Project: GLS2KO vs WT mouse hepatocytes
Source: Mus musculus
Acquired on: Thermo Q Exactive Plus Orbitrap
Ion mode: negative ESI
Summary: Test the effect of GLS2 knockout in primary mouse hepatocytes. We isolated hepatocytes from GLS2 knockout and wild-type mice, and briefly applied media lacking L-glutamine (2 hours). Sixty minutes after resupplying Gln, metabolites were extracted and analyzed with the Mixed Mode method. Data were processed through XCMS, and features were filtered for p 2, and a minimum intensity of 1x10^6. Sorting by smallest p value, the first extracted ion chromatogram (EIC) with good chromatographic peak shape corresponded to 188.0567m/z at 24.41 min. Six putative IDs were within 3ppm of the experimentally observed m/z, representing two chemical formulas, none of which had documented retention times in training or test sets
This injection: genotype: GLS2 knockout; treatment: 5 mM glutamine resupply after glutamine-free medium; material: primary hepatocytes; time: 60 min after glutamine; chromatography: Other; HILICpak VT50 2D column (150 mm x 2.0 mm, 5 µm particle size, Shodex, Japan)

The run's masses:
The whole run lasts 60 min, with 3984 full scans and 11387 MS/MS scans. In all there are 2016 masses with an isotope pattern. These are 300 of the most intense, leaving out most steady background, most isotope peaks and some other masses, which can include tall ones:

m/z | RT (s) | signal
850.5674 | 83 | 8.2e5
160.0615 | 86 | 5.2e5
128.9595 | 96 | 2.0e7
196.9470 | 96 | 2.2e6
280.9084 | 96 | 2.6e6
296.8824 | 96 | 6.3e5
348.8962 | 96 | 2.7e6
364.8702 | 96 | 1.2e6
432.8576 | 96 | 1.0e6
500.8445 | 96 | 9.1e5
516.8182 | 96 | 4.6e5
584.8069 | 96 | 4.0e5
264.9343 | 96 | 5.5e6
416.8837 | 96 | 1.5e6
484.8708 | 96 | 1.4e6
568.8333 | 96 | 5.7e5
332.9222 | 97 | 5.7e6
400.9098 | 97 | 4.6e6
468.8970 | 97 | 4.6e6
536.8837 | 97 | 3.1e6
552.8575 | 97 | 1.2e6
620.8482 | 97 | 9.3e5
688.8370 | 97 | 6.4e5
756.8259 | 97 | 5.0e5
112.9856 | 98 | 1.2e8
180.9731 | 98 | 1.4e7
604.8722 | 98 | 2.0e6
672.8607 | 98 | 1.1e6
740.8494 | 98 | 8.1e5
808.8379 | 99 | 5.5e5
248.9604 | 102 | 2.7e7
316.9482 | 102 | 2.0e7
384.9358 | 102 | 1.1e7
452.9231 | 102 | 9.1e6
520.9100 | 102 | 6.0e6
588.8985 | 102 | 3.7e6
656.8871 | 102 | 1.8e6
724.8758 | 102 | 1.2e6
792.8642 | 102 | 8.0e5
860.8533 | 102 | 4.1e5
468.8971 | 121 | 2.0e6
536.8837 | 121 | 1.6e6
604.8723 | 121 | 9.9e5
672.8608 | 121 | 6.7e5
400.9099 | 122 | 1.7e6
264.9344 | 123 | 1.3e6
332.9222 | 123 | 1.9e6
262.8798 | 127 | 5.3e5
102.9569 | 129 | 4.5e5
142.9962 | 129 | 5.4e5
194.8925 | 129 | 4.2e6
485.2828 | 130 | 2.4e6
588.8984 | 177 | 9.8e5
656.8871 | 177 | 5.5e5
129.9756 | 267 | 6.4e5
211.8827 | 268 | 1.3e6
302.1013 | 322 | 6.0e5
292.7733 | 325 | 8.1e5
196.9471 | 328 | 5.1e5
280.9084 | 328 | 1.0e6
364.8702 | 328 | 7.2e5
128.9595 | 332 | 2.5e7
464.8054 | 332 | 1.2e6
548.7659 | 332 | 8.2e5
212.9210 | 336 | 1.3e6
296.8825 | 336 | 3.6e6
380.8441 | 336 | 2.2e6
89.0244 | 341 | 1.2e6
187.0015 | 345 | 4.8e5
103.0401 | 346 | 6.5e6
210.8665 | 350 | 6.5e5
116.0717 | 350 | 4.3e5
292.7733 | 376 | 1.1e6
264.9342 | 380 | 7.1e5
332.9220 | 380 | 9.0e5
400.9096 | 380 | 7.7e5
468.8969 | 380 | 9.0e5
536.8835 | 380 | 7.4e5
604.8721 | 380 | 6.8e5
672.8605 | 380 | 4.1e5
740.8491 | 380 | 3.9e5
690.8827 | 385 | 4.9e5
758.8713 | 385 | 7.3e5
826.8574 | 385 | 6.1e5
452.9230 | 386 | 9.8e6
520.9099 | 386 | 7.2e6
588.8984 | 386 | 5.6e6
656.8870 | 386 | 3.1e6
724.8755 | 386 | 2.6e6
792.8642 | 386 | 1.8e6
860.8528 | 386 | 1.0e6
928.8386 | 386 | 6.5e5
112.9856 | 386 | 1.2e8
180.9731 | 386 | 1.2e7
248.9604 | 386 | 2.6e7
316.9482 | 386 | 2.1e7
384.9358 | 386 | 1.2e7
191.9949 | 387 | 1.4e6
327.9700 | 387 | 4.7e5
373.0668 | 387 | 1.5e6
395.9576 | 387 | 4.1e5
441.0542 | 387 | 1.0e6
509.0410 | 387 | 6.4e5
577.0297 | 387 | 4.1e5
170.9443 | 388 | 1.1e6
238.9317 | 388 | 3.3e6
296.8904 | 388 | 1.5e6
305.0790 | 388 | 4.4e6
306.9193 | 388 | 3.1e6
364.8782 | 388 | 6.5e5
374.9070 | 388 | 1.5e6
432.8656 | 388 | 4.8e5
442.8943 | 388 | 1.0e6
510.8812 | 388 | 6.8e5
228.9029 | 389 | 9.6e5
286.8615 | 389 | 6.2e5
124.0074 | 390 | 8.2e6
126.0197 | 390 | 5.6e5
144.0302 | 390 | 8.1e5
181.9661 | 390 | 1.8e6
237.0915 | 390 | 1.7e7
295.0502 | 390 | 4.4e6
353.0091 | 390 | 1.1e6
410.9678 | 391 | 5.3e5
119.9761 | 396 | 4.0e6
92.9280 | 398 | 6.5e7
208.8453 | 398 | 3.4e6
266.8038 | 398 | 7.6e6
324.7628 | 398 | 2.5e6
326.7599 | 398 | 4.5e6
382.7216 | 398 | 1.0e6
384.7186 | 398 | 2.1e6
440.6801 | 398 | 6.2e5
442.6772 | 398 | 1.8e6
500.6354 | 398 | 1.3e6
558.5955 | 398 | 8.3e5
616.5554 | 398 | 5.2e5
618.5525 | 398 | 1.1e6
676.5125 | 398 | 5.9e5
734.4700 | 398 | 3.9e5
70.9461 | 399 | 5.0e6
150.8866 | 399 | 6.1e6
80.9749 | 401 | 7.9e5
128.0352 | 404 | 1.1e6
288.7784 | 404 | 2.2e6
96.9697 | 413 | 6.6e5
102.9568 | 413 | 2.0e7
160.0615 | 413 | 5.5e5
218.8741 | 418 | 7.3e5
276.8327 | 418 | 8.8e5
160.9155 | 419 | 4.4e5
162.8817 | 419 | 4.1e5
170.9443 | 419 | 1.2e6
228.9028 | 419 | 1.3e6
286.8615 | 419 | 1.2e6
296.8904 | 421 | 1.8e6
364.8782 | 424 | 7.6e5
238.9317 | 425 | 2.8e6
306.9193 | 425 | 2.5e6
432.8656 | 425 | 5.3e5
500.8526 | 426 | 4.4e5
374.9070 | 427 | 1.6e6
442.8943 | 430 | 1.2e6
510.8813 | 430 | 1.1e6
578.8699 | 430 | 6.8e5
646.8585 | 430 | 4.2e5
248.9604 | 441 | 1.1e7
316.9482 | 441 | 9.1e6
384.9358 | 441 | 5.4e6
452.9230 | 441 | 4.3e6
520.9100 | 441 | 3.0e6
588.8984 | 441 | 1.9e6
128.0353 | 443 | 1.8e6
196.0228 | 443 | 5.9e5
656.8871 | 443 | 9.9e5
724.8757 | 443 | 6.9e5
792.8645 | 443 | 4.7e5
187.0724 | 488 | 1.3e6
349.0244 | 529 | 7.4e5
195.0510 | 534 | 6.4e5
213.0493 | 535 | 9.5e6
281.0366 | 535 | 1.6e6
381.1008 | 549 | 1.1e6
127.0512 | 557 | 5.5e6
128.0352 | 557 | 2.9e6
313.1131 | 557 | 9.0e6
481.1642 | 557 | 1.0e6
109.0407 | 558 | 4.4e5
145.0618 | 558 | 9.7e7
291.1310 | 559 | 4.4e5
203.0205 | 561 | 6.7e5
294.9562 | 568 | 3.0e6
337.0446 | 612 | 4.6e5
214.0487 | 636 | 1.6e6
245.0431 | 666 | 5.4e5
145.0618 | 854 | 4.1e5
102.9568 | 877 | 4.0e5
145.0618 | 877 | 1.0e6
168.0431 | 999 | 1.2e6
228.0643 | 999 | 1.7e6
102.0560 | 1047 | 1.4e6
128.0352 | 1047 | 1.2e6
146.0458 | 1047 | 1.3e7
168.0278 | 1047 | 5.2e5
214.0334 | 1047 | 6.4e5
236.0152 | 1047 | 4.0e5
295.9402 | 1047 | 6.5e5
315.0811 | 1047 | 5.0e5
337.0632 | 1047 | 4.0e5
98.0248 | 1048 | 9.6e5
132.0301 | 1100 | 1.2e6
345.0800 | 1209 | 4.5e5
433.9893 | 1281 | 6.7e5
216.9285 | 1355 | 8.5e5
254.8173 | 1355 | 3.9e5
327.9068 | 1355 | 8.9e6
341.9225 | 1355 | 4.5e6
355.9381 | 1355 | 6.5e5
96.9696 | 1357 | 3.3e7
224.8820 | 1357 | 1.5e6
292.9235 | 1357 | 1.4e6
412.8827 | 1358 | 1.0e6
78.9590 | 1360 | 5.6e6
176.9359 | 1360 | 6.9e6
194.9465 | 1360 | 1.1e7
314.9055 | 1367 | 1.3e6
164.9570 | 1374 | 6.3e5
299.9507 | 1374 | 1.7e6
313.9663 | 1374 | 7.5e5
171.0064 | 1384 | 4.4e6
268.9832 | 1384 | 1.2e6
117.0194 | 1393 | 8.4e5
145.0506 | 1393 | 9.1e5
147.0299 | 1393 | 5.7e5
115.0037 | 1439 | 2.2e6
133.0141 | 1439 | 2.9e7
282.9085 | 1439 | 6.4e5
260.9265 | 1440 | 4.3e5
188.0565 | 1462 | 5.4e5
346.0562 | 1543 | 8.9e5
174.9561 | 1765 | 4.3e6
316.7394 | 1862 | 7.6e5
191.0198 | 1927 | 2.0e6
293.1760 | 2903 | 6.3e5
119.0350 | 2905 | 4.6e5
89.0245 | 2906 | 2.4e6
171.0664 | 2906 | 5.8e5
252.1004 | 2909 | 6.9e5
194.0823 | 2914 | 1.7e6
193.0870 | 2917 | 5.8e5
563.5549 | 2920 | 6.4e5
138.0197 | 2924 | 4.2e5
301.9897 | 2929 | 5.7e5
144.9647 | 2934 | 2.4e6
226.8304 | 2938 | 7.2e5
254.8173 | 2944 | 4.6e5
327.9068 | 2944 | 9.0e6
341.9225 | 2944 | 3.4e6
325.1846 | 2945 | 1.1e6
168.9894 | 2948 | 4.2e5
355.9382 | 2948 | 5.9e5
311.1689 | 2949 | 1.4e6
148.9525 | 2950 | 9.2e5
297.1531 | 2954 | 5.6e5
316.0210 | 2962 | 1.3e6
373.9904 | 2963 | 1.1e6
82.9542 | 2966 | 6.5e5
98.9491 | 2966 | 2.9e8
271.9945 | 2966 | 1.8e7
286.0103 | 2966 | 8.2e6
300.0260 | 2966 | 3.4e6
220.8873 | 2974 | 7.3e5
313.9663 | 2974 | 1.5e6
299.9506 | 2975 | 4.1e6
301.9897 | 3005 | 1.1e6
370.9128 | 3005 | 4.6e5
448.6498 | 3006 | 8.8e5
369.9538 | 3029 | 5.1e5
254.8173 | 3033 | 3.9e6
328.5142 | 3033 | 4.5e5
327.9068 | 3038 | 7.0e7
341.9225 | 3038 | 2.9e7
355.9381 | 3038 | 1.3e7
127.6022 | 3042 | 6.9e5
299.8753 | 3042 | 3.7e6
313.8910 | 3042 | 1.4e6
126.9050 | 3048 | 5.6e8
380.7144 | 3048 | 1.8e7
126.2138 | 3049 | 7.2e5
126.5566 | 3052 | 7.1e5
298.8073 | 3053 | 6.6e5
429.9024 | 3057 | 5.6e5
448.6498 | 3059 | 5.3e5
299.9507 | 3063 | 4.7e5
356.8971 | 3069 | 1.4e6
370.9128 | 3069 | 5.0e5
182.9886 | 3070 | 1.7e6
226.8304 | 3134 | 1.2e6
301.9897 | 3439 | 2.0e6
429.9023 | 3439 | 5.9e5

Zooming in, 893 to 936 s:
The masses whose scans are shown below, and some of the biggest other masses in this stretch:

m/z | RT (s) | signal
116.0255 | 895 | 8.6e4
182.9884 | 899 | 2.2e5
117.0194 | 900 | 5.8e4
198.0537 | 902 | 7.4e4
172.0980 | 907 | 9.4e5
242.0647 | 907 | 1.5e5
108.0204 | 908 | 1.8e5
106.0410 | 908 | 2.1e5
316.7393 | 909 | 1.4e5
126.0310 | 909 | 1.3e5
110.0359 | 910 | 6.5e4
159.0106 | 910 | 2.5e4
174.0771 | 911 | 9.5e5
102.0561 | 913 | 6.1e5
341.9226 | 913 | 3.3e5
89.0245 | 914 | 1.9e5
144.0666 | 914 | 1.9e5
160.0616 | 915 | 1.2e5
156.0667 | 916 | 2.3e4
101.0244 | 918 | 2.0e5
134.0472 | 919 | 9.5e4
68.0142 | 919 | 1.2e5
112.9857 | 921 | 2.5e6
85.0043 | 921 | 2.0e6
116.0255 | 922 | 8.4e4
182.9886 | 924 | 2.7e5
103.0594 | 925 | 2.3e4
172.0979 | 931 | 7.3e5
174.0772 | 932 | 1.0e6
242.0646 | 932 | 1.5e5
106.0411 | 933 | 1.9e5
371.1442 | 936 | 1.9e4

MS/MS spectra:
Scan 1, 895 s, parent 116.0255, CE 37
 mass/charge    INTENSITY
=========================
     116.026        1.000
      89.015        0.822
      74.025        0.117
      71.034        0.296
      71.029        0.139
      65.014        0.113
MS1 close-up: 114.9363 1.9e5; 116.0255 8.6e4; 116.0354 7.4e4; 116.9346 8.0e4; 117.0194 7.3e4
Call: Likely formula C6H3N3 ([M-H]-, ion C6H2N3-). The spectrum may be mixed.

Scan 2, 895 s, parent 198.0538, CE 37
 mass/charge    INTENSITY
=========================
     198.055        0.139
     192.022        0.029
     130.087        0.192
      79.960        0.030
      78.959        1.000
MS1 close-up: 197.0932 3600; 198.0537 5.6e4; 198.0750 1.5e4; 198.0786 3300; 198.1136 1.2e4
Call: Likely formula C5H14NO5P ([M-H]-, ion C5H13NO5P-).
Candidates for C5H14NO5P [M-H]-, with the chance of each:
- CC(O)CNCCOP(=O)(O)O (in silico), p=0.10
- something else, p=0.90
Assigned peaks:
- 78.959: O3P-
- 198.055: C5H13NO5P- (precursor)

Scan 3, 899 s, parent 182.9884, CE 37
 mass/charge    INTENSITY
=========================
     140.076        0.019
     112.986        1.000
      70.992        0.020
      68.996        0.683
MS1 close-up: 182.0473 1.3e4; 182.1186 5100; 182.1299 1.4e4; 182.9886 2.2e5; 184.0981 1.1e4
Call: Ion formula C3HF6O2-; adduct and structure open.
Assigned peaks:
- 68.996: CF3-
- 112.986: C2F3O2-

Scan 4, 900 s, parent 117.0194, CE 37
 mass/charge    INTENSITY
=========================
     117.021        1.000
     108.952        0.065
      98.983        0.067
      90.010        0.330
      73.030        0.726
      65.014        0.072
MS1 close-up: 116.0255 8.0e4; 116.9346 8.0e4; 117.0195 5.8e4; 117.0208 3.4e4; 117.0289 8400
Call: Likely formula C4H6O4 ([M-H]-, ion C4H5O4-).
Candidates for C4H6O4 [M-H]-, with the chance of each:
- Succinic acid, O=C(O)CCC(=O)O, p=0.08
- CC(O)C(=O)C(=O)O, p=0.07
- 2-(2-hydroxyoxiran-2-yl)acetic acid, O=C(O)CC1(O)CO1, p=0.06
- Methylmalonic acid, CC(C(=O)O)C(=O)O, p=0.04
- 3-methoxyoxirane-2-carboxylic acid, COC1OC1C(=O)O, p=0.03
- something else, p=0.72
Assigned peaks:
- 73.030: C3H5O2-

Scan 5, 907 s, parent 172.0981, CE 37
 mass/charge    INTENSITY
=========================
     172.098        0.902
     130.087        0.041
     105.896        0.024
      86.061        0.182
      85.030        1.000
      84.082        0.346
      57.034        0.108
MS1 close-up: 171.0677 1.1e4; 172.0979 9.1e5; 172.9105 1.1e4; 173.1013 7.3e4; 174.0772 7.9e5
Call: Likely formula C8H15NO3 ([M-H]-, ion C8H14NO3-).
Candidates for C8H15NO3 [M-H]-, with the chance of each:
- CC(C)(C(=O)O)N1CCOCC1, p=0.33
- something else, p=0.67
Assigned peaks:
- 57.034: C3H5O-
- 84.082: C5H10N-
- 85.030: C4H5O2-
- 86.061: C4H8NO-
- 130.087: C6H12NO2-
- 172.098: C8H14NO3- (precursor)

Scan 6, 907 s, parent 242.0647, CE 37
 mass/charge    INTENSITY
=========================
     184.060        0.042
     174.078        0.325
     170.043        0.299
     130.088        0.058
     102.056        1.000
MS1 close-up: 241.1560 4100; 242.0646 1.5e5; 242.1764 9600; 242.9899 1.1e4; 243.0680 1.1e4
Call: Likely formula C7H13NO4 ([M-H+HCOONa]-, ion C8H13NNaO6-). This ion alone may not settle the call.
Assigned peaks:
- 102.056: C4H8NO2-
- 130.088: C6H12NO2-
- 170.043: C5H9NNaO4-
- 174.078: C7H12NO4-
- 184.060: C6H11NNaO4-

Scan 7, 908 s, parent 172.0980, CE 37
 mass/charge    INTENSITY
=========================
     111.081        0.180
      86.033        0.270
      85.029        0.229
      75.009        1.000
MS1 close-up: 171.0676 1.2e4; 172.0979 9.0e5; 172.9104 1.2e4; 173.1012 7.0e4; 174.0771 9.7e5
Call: Likely formula C8H15NO3 ([M-H]-, ion C8H14NO3-).
Assigned peaks:
- 75.009: C2H3O3-
- 85.029: C4H5O2-
- 111.081: C7H11O-

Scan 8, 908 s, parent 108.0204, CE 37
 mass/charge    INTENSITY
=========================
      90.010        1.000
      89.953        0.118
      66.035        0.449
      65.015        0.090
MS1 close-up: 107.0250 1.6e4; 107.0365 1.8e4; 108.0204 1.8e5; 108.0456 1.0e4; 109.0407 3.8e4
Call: Likely formula C4H3N3O ([M-H]-, ion C4H2N3O-).
Candidates for C4H3N3O [M-H]-, with the chance of each:
- 2-[amino(hydroxy)methylidene]propanedinitrile, N#CC(C#N)=C(N)O, p=0.20
- N#CCC(C#N)=NO (in silico), p=0.11
- 2-[(hydroxyamino)methylidene]propanedinitrile, N#CC(C#N)=CNO, p=0.07
- something else, p=0.62
Assigned peaks:
- 65.015: C3HN2-
- 90.010: C4N3-

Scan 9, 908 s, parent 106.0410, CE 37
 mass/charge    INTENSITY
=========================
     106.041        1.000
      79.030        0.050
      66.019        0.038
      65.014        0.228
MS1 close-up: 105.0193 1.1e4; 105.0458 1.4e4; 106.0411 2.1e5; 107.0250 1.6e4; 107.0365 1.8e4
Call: Ion formula C5H4N3-; adduct and structure open.
Assigned peaks:
- 65.014: C3HN2-
- 79.030: C4H3N2-
- 106.041: C5H4N3- (precursor)

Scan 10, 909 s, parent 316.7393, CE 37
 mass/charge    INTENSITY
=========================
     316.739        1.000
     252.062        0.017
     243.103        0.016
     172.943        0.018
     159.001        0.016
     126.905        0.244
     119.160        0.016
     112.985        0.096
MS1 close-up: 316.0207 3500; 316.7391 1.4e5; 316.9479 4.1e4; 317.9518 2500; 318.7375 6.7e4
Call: Reads as inorganic or metal-containing ion.

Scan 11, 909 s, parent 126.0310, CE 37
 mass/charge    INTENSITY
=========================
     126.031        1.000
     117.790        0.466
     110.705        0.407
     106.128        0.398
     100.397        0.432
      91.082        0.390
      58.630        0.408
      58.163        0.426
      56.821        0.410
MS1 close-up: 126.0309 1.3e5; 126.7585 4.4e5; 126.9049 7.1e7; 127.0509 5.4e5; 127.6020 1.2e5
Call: Ion formula probably C4H4N3O2-. This ion alone may not settle the call. Much of the strong signal is not assigned to this ion. The spectrum may be mixed.

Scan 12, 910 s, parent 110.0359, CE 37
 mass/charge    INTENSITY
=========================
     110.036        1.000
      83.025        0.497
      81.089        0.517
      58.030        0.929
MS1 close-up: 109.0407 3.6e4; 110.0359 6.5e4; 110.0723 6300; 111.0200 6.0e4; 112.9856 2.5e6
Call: Likely formula C4H5N3O ([M-H]-, ion C4H4N3O-).

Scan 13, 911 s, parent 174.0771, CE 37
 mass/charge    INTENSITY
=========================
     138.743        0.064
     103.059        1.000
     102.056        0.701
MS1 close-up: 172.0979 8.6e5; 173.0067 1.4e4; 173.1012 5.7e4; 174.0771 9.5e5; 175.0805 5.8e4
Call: Likely formula C7H13NO4 ([M-H]-, ion C7H12NO4-). Much of the strong signal is not assigned to this ion.

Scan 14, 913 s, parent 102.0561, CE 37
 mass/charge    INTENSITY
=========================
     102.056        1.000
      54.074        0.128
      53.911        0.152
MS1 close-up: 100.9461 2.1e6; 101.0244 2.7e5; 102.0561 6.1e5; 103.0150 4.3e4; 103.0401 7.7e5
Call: Ion formula C4H8NO2-; adduct and structure open. This scan alone may not settle the call.

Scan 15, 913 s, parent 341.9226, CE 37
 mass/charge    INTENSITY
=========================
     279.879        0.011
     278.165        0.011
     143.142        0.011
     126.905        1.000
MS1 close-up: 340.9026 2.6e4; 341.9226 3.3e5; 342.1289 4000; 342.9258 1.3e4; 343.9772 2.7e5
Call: Reads as inorganic or metal-containing ion.

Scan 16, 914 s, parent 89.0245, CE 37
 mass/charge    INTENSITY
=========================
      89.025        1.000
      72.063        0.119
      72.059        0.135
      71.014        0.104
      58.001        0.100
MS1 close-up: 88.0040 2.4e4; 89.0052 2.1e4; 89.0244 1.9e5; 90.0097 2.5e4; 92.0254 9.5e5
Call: Ion formula C3H5O3-; adduct and structure open.

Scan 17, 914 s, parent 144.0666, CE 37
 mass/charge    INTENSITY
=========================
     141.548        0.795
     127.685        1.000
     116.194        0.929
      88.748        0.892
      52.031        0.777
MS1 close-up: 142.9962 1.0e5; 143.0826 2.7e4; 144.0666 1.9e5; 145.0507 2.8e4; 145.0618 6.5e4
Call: Ion formula C6H10NO3-; adduct and structure open. This scan alone may not settle the call. Much of the strong signal is not assigned to this ion.

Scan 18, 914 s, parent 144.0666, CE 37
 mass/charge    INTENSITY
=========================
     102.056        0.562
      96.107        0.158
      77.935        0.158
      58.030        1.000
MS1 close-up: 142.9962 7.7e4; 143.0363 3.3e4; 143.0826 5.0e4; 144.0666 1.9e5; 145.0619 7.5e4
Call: Tentatively 4-acetamidobutanoate, CC(=O)NCCCC(=O)O or a related isomer (C6H11NO3, [M-H]-). Likely class: Carboxylic acids and derivatives.
Candidates for C6H11NO3 [M-H]-, with the chance of each:
- 4-acetamidobutanoate, CC(=O)NCCCC(=O)O, p=0.48
- 2-acetamidobutanoic acid, CCC(NC(C)=O)C(=O)O, p=0.08
- something else, p=0.44
Assigned peaks:
- 58.030: C2H4NO-
- 102.056: C4H8NO2-

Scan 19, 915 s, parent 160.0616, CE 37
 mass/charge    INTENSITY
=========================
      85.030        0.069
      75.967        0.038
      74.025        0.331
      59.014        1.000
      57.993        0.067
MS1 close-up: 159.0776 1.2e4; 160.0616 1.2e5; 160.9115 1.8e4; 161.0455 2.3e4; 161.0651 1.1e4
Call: Ion formula C6H10NO4-; adduct and structure open.
Assigned peaks:
- 57.993: CNO2-
- 59.014: C2H3O2-
- 74.025: C2H4NO2-
- 85.030: C4H5O2-

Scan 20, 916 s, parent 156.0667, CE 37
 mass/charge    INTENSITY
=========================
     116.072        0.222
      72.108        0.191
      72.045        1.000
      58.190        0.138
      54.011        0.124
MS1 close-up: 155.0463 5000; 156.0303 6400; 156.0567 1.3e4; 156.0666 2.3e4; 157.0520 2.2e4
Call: Likely formula C7H11NO3 ([M-H]-, ion C7H10NO3-).
Assigned peaks:
- 72.045: C3H6NO-

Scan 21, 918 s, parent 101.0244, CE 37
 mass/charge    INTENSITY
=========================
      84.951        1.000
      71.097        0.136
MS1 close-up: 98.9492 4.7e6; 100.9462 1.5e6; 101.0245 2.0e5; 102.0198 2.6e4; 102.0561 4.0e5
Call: Ion formula probably C4H5O3-. The spectrum may be mixed.

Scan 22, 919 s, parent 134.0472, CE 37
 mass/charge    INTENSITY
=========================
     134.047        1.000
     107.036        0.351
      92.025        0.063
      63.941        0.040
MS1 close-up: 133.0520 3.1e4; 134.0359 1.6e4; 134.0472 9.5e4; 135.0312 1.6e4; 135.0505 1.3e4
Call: Ion formula C5H4N5-; adduct and structure open.
Assigned peaks:
- 92.025: C4H2N3-
- 107.036: C4H3N4-
- 134.047: C5H4N5- (precursor)

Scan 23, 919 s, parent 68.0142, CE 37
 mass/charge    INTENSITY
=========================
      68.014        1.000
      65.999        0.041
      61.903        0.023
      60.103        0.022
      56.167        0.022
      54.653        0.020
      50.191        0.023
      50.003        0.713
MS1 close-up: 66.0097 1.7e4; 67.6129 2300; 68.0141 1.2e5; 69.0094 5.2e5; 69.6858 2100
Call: Likely formula C3H3NO ([M-H]-, ion C3H2NO-).
Assigned peaks:
- 50.003: C3N-
- 68.014: C3H2NO- (precursor)

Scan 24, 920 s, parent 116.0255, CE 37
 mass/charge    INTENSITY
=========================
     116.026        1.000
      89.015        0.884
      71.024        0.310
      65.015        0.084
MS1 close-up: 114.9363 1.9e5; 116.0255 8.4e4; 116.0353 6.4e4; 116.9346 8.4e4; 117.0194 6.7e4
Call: Likely formula C6H3N3 ([M-H]-, ion C6H2N3-). The spectrum may be mixed.

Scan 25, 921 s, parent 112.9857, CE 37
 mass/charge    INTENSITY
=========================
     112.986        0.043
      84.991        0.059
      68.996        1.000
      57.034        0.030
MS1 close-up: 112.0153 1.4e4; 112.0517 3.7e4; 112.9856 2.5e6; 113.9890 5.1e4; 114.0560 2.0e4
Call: Ion formula C2F3O2-; adduct and structure open. Likely class: Carboxylic acids and derivatives. May be an in-source fragment.
Assigned peaks:
- 68.996: CF3-
- 84.991: CF3O-
- 112.986: C2F3O2- (precursor)

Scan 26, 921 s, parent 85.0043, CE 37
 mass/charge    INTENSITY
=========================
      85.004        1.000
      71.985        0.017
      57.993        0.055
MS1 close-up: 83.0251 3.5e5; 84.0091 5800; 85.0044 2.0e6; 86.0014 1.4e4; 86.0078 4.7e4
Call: Likely formula C2H2N2O2 ([M-H]-, ion C2HN2O2-).
Assigned peaks:
- 57.993: CNO2-
- 85.004: C2HN2O2- (precursor)

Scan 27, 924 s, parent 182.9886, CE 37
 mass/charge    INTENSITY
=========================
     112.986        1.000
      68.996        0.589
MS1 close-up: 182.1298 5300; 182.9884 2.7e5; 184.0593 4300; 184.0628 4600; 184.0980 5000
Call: Ion formula C3HF6O2-; adduct and structure open.
Assigned peaks:
- 68.996: CF3-
- 112.986: C2F3O2-

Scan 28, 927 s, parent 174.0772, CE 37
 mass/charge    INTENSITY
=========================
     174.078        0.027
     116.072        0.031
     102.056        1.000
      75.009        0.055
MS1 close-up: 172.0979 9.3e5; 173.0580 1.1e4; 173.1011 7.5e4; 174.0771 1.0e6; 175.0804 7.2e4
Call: Likely formula C7H13NO4 ([M-H]-, ion C7H12NO4-). Likely class: Carboxylic acids and derivatives.
Assigned peaks:
- 75.009: C2H3O3-
- 102.056: C4H8NO2-
- 174.078: C7H12NO4- (precursor)

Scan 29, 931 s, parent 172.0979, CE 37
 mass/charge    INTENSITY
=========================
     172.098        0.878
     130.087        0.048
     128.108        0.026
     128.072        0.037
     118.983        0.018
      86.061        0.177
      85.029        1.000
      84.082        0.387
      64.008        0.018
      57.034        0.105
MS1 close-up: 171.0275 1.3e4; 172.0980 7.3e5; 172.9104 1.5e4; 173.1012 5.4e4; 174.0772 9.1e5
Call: Likely formula C8H15NO3 ([M-H]-, ion C8H14NO3-).
Candidates for C8H15NO3 [M-H]-, with the chance of each:
- CC(C)(C(=O)O)N1CCOCC1, p=0.33
- something else, p=0.67
Assigned peaks:
- 57.034: C3H5O-
- 84.082: C5H10N-
- 85.029: C4H5O2-
- 86.061: C4H8NO-
- 130.087: C6H12NO2-
- 172.098: C8H14NO3- (precursor)

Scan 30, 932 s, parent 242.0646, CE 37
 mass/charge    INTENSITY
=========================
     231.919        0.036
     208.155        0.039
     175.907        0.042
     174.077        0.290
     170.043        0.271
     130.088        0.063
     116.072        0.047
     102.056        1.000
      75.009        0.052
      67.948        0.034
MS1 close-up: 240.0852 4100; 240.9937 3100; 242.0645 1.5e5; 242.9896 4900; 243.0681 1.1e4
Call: Likely formula C7H13NO4 ([M-H+HCOONa]-, ion C8H13NNaO6-). This ion alone may not settle the call.
Assigned peaks:
- 75.009: C2H3O3-
- 102.056: C4H8NO2-
- 116.072: C5H10NO2-
- 130.088: C6H12NO2-
- 170.043: C5H9NNaO4-
- 174.077: C7H12NO4-

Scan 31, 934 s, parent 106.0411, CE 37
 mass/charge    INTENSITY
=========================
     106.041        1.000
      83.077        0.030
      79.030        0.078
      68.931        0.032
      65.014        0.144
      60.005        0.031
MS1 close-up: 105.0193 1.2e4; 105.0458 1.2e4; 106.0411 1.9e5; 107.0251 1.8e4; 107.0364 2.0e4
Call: Ion formula C5H4N3-; adduct and structure open.
Assigned peaks:
- 65.014: C3HN2-
- 79.030: C4H3N2-
- 106.041: C5H4N3- (precursor)

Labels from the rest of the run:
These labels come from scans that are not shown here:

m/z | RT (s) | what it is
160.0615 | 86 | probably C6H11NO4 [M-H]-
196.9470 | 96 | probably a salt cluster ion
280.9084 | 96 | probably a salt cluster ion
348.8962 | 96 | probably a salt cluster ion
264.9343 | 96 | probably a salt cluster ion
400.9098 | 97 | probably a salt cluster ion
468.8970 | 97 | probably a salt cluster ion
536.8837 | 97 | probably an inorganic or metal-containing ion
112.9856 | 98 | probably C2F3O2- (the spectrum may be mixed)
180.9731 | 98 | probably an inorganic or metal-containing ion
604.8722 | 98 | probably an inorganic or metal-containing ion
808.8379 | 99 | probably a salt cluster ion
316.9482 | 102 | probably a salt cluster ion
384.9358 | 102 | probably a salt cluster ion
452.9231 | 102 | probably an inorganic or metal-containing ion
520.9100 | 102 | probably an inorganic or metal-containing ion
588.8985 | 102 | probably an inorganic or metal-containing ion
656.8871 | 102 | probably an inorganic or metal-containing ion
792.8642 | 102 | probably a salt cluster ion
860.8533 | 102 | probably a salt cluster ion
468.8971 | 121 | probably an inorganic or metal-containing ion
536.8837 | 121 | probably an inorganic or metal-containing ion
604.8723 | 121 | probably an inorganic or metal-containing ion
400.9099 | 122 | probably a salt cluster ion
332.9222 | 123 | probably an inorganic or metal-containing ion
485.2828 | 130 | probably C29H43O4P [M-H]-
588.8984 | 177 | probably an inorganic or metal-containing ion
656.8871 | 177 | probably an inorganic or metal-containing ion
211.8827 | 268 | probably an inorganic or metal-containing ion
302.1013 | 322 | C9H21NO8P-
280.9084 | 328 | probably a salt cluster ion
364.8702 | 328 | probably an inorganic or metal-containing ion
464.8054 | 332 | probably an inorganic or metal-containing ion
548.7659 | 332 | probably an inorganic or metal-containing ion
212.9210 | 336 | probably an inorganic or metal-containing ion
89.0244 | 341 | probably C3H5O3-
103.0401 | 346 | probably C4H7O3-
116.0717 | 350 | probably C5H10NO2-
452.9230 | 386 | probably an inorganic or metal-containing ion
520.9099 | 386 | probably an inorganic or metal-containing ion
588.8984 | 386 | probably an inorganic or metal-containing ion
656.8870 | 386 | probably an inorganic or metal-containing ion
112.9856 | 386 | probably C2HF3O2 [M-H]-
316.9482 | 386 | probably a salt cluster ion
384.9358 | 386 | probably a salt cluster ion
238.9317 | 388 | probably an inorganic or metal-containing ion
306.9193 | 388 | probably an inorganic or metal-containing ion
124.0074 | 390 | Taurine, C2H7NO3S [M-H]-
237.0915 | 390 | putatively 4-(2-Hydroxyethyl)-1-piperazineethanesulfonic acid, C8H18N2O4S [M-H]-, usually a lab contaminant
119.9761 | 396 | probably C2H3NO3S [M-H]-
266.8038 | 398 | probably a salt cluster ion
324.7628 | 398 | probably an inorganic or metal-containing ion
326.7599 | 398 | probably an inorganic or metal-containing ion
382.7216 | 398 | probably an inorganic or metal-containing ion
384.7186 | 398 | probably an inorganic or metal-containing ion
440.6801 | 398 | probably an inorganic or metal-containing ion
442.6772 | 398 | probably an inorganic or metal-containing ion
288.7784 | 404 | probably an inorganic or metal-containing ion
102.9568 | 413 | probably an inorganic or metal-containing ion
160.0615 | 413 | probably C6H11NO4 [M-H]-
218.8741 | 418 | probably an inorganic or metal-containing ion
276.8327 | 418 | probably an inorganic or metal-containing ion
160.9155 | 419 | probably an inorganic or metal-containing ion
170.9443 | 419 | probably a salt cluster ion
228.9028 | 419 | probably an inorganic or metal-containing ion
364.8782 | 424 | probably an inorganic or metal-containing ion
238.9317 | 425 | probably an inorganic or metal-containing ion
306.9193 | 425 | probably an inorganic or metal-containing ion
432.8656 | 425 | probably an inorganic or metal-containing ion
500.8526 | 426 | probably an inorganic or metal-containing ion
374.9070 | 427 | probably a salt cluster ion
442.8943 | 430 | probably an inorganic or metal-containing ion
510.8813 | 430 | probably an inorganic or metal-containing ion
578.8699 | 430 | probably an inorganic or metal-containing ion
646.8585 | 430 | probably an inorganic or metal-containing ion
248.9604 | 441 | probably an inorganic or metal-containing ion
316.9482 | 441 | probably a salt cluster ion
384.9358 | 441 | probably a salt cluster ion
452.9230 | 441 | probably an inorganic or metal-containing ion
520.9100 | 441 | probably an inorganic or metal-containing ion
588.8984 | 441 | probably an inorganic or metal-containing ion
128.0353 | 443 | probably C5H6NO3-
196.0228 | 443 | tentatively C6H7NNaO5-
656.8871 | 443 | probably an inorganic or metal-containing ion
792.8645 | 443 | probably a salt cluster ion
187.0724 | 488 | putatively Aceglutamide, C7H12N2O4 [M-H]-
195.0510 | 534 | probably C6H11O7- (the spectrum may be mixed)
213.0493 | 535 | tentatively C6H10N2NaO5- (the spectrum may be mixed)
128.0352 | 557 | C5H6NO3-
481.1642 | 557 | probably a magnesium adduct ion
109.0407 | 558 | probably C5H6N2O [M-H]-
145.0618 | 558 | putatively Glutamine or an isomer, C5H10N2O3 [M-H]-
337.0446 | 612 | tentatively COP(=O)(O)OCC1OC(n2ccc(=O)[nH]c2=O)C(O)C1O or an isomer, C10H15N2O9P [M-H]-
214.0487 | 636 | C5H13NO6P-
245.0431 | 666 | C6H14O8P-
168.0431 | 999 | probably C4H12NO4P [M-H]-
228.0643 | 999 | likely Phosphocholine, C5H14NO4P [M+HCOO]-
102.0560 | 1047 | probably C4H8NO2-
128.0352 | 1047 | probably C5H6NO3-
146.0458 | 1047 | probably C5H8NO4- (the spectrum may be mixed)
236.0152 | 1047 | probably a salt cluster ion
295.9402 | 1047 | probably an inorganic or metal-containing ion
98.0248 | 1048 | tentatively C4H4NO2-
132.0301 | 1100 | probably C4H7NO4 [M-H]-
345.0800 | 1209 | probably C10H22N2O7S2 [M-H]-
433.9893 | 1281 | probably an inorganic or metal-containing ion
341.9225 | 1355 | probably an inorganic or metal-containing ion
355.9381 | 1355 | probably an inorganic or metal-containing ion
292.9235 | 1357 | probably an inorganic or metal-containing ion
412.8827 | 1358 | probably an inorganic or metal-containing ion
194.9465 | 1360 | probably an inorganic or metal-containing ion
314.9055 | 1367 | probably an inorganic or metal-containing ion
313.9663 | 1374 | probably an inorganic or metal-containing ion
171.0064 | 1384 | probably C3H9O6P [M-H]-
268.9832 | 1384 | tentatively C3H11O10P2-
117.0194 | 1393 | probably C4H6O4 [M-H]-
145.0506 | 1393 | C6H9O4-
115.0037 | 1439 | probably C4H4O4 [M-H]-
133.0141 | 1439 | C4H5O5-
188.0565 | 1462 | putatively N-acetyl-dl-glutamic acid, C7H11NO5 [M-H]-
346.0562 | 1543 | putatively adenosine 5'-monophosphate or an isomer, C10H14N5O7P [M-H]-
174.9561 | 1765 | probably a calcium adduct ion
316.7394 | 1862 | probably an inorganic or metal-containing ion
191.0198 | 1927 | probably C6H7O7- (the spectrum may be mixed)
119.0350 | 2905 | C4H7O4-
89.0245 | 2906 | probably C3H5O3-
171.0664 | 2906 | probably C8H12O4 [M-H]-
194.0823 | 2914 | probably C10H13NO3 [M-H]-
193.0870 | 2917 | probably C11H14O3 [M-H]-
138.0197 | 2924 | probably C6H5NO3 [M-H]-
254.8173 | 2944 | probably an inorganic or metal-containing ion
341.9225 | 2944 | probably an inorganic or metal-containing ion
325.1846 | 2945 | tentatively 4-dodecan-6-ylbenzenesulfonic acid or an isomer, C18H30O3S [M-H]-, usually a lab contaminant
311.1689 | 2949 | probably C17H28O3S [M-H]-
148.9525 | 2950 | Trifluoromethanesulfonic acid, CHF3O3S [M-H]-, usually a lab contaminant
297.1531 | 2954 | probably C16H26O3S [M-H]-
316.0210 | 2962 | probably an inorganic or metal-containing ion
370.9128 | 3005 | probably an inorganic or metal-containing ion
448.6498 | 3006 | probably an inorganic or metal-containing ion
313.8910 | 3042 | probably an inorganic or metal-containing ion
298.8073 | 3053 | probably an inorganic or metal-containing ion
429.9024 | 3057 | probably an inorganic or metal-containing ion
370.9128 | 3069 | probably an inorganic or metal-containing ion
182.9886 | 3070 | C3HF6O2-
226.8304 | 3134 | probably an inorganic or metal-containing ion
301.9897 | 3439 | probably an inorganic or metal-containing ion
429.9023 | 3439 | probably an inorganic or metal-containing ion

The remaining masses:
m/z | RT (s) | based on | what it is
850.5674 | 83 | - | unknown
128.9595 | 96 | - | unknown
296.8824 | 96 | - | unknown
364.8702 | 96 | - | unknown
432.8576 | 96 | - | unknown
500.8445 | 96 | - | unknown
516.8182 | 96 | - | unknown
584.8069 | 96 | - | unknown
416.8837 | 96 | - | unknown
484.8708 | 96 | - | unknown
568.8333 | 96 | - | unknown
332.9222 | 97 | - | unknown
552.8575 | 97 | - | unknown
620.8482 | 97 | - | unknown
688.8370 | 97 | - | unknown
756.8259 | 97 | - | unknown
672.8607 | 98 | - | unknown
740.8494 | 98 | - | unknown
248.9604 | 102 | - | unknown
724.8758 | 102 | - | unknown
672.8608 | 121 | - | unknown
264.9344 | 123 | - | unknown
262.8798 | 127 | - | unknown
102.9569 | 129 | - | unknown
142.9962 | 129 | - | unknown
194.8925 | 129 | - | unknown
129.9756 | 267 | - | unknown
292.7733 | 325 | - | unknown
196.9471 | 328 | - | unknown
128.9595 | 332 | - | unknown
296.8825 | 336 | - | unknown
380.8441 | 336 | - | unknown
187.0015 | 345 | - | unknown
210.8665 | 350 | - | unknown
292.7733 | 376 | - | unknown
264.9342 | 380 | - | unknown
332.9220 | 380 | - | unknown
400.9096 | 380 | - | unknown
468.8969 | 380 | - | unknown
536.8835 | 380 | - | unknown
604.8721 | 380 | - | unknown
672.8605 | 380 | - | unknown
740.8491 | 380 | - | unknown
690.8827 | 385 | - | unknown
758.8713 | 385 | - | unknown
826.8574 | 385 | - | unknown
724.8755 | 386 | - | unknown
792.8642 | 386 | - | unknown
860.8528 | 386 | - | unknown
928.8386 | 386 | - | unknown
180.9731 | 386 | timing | probably [M-H+HCOONa]- of the molecule that gives 112.9856 (C2HF3O2)
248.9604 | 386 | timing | probably [2M+Na-2H]- of the molecule that gives 112.9856 (C2HF3O2)
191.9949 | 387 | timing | probably [M-H+HCOONa]- of the molecule that gives 124.0074 (Taurine)
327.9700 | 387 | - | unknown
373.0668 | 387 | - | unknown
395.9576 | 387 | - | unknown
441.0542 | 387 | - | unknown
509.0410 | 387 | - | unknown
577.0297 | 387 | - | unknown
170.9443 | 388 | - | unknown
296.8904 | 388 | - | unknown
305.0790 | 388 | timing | probably [M-H+HCOONa]- of the molecule that gives 237.0915 (C8H18N2O4S), usually a lab contaminant
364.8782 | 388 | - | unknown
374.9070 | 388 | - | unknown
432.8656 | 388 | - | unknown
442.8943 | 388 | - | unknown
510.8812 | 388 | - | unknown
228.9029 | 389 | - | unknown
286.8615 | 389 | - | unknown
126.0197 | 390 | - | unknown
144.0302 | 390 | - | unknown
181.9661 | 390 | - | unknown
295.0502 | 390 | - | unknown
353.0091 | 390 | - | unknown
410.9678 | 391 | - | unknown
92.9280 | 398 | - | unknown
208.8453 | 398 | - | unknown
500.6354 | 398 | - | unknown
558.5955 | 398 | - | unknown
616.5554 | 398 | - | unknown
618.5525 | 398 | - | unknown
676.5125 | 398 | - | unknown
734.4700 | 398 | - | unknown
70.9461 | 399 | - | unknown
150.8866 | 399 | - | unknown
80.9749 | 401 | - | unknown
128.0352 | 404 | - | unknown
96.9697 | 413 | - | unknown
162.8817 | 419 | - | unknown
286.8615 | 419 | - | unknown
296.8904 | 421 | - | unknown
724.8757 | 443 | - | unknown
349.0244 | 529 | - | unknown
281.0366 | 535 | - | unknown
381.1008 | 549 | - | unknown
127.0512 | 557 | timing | probably [M-H-H2O]- of the molecule that gives 145.0618 (putatively Glutamine or an isomer)
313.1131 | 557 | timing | probably [2M+Na-2H]- of the molecule that gives 145.0618 (putatively Glutamine or an isomer)
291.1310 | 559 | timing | probably [2M-H]- of the molecule that gives 145.0618 (putatively Glutamine or an isomer)
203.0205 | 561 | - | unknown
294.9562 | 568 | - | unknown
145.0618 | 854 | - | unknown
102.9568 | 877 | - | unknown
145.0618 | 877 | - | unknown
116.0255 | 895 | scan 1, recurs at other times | probably C6H3N3 [M-H]- (the spectrum may be mixed) (perhaps background, or a peak's tail)
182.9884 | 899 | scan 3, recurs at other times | C3HF6O2- (perhaps background, or a peak's tail)
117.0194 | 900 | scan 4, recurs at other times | probably C4H6O4 [M-H]- (perhaps background, or a peak's tail)
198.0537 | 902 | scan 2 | probably C5H14NO5P [M-H]-
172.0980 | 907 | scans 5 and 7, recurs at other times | probably C8H15NO3 [M-H]- (perhaps background, or a peak's tail)
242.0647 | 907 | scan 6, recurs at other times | probably C7H13NO4 [M-H+HCOONa]- (perhaps background, or a peak's tail)
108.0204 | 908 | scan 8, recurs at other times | probably C4H3N3O [M-H]- (perhaps background, or a peak's tail)
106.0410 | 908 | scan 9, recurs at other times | C5H4N3- (perhaps background, or a peak's tail)
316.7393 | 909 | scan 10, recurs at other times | probably an inorganic or metal-containing ion (perhaps background, or a peak's tail)
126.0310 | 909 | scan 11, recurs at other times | tentatively C4H4N3O2- (the spectrum may be mixed) (perhaps background, or a peak's tail)
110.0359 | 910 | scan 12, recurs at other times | probably C4H5N3O [M-H]- (perhaps background, or a peak's tail)
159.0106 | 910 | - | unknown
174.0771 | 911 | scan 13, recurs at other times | probably C7H13NO4 [M-H]- (the spectrum may be mixed) (perhaps background, or a peak's tail)
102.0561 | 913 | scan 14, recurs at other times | probably C4H8NO2- (perhaps background, or a peak's tail)
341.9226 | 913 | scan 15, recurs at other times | probably an inorganic or metal-containing ion (perhaps background, or a peak's tail)
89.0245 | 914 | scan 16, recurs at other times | probably C3H5O3- (perhaps background, or a peak's tail)
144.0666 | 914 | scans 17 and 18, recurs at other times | tentatively 4-acetamidobutanoate or an isomer, C6H11NO3 [M-H]- (perhaps background, or a peak's tail)
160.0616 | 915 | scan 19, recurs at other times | C6H10NO4- (perhaps background, or a peak's tail)
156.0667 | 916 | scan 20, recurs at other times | probably C7H11NO3 [M-H]- (perhaps background, or a peak's tail)
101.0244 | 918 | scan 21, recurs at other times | tentatively C4H5O3- (the spectrum may be mixed) (perhaps background, or a peak's tail)
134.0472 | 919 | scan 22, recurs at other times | C5H4N5- (perhaps background, or a peak's tail)
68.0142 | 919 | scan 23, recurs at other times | probably C3H3NO [M-H]- (perhaps background, or a peak's tail)
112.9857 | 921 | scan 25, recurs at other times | C2F3O2- (perhaps background, or a peak's tail)
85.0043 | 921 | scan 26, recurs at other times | probably C2H2N2O2 [M-H]- (perhaps background, or a peak's tail)
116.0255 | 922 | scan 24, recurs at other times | probably C6H3N3 [M-H]- (the spectrum may be mixed) (perhaps background, or a peak's tail)
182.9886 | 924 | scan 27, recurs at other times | C3HF6O2- (perhaps background, or a peak's tail)
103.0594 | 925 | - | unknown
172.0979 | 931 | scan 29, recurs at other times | probably C8H15NO3 [M-H]- (perhaps background, or a peak's tail)
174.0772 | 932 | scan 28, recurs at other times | probably C7H13NO4 [M-H]- (perhaps background, or a peak's tail)
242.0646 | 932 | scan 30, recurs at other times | probably C7H13NO4 [M-H+HCOONa]- (perhaps background, or a peak's tail)
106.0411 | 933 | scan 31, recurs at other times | C5H4N3- (perhaps background, or a peak's tail)
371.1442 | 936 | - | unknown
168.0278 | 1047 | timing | probably [M+Na-2H]- of the molecule that gives 146.0458 (C5H9NO4)
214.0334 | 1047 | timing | probably [M-H+HCOONa]- of the molecule that gives 146.0458 (C5H9NO4)
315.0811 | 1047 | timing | probably [2M+Na-2H]- of the molecule that gives 146.0458 (C5H9NO4)
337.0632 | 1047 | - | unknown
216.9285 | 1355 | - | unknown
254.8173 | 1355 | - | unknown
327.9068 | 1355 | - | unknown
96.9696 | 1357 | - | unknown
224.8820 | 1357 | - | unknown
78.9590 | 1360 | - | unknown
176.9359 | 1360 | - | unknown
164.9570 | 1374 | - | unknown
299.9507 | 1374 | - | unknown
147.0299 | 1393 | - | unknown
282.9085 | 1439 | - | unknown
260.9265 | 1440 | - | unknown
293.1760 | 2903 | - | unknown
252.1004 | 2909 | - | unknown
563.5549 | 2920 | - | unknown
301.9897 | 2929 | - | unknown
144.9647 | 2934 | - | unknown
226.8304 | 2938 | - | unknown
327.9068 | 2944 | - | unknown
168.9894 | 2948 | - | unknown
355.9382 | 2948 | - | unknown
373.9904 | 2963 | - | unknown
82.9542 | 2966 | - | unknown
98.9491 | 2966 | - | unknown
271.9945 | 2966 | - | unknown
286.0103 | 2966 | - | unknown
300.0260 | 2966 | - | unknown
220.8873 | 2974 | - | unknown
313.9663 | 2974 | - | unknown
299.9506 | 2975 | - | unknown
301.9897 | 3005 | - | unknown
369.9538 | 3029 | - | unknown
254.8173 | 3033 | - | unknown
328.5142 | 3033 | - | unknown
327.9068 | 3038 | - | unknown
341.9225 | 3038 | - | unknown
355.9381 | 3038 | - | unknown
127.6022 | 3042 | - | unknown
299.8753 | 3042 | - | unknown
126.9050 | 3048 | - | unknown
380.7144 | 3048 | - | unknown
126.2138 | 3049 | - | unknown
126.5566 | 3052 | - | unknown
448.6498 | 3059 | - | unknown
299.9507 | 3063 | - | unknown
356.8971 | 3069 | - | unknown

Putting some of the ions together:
- At 386 s, 3 masses probably come from one molecule, C2HF3O2: 112.9856 [M-H]-, 180.9731 [M-H+HCOONa]- and 248.9604 [2M+Na-2H]-.
- At 390 s, 2 masses probably come from one molecule, putatively 4-(2-Hydroxyethyl)-1-piperazineethanesulfonic acid (C8H18N2O4S), usually a lab contaminant: 237.0915 [M-H]- and 305.0790 [M-H+HCOONa]-.
- At 390 s, 2 masses probably come from one molecule, Taurine (C2H7NO3S): 124.0074 [M-H]- and 191.9949 [M-H+HCOONa]-.
- At 558 s, 4 masses probably come from one molecule, putatively Glutamine or an isomer (C5H10N2O3): 145.0618 [M-H]-, 127.0512 [M-H-H2O]-, 291.1310 [2M-H]- and 313.1131 [2M+Na-2H]-.
- At 1047 s, 4 masses probably come from one molecule, C5H9NO4: 146.0458 [M-H]-, 168.0278 [M+Na-2H]-, 214.0334 [M-H+HCOONa]- and 315.0811 [2M+Na-2H]-.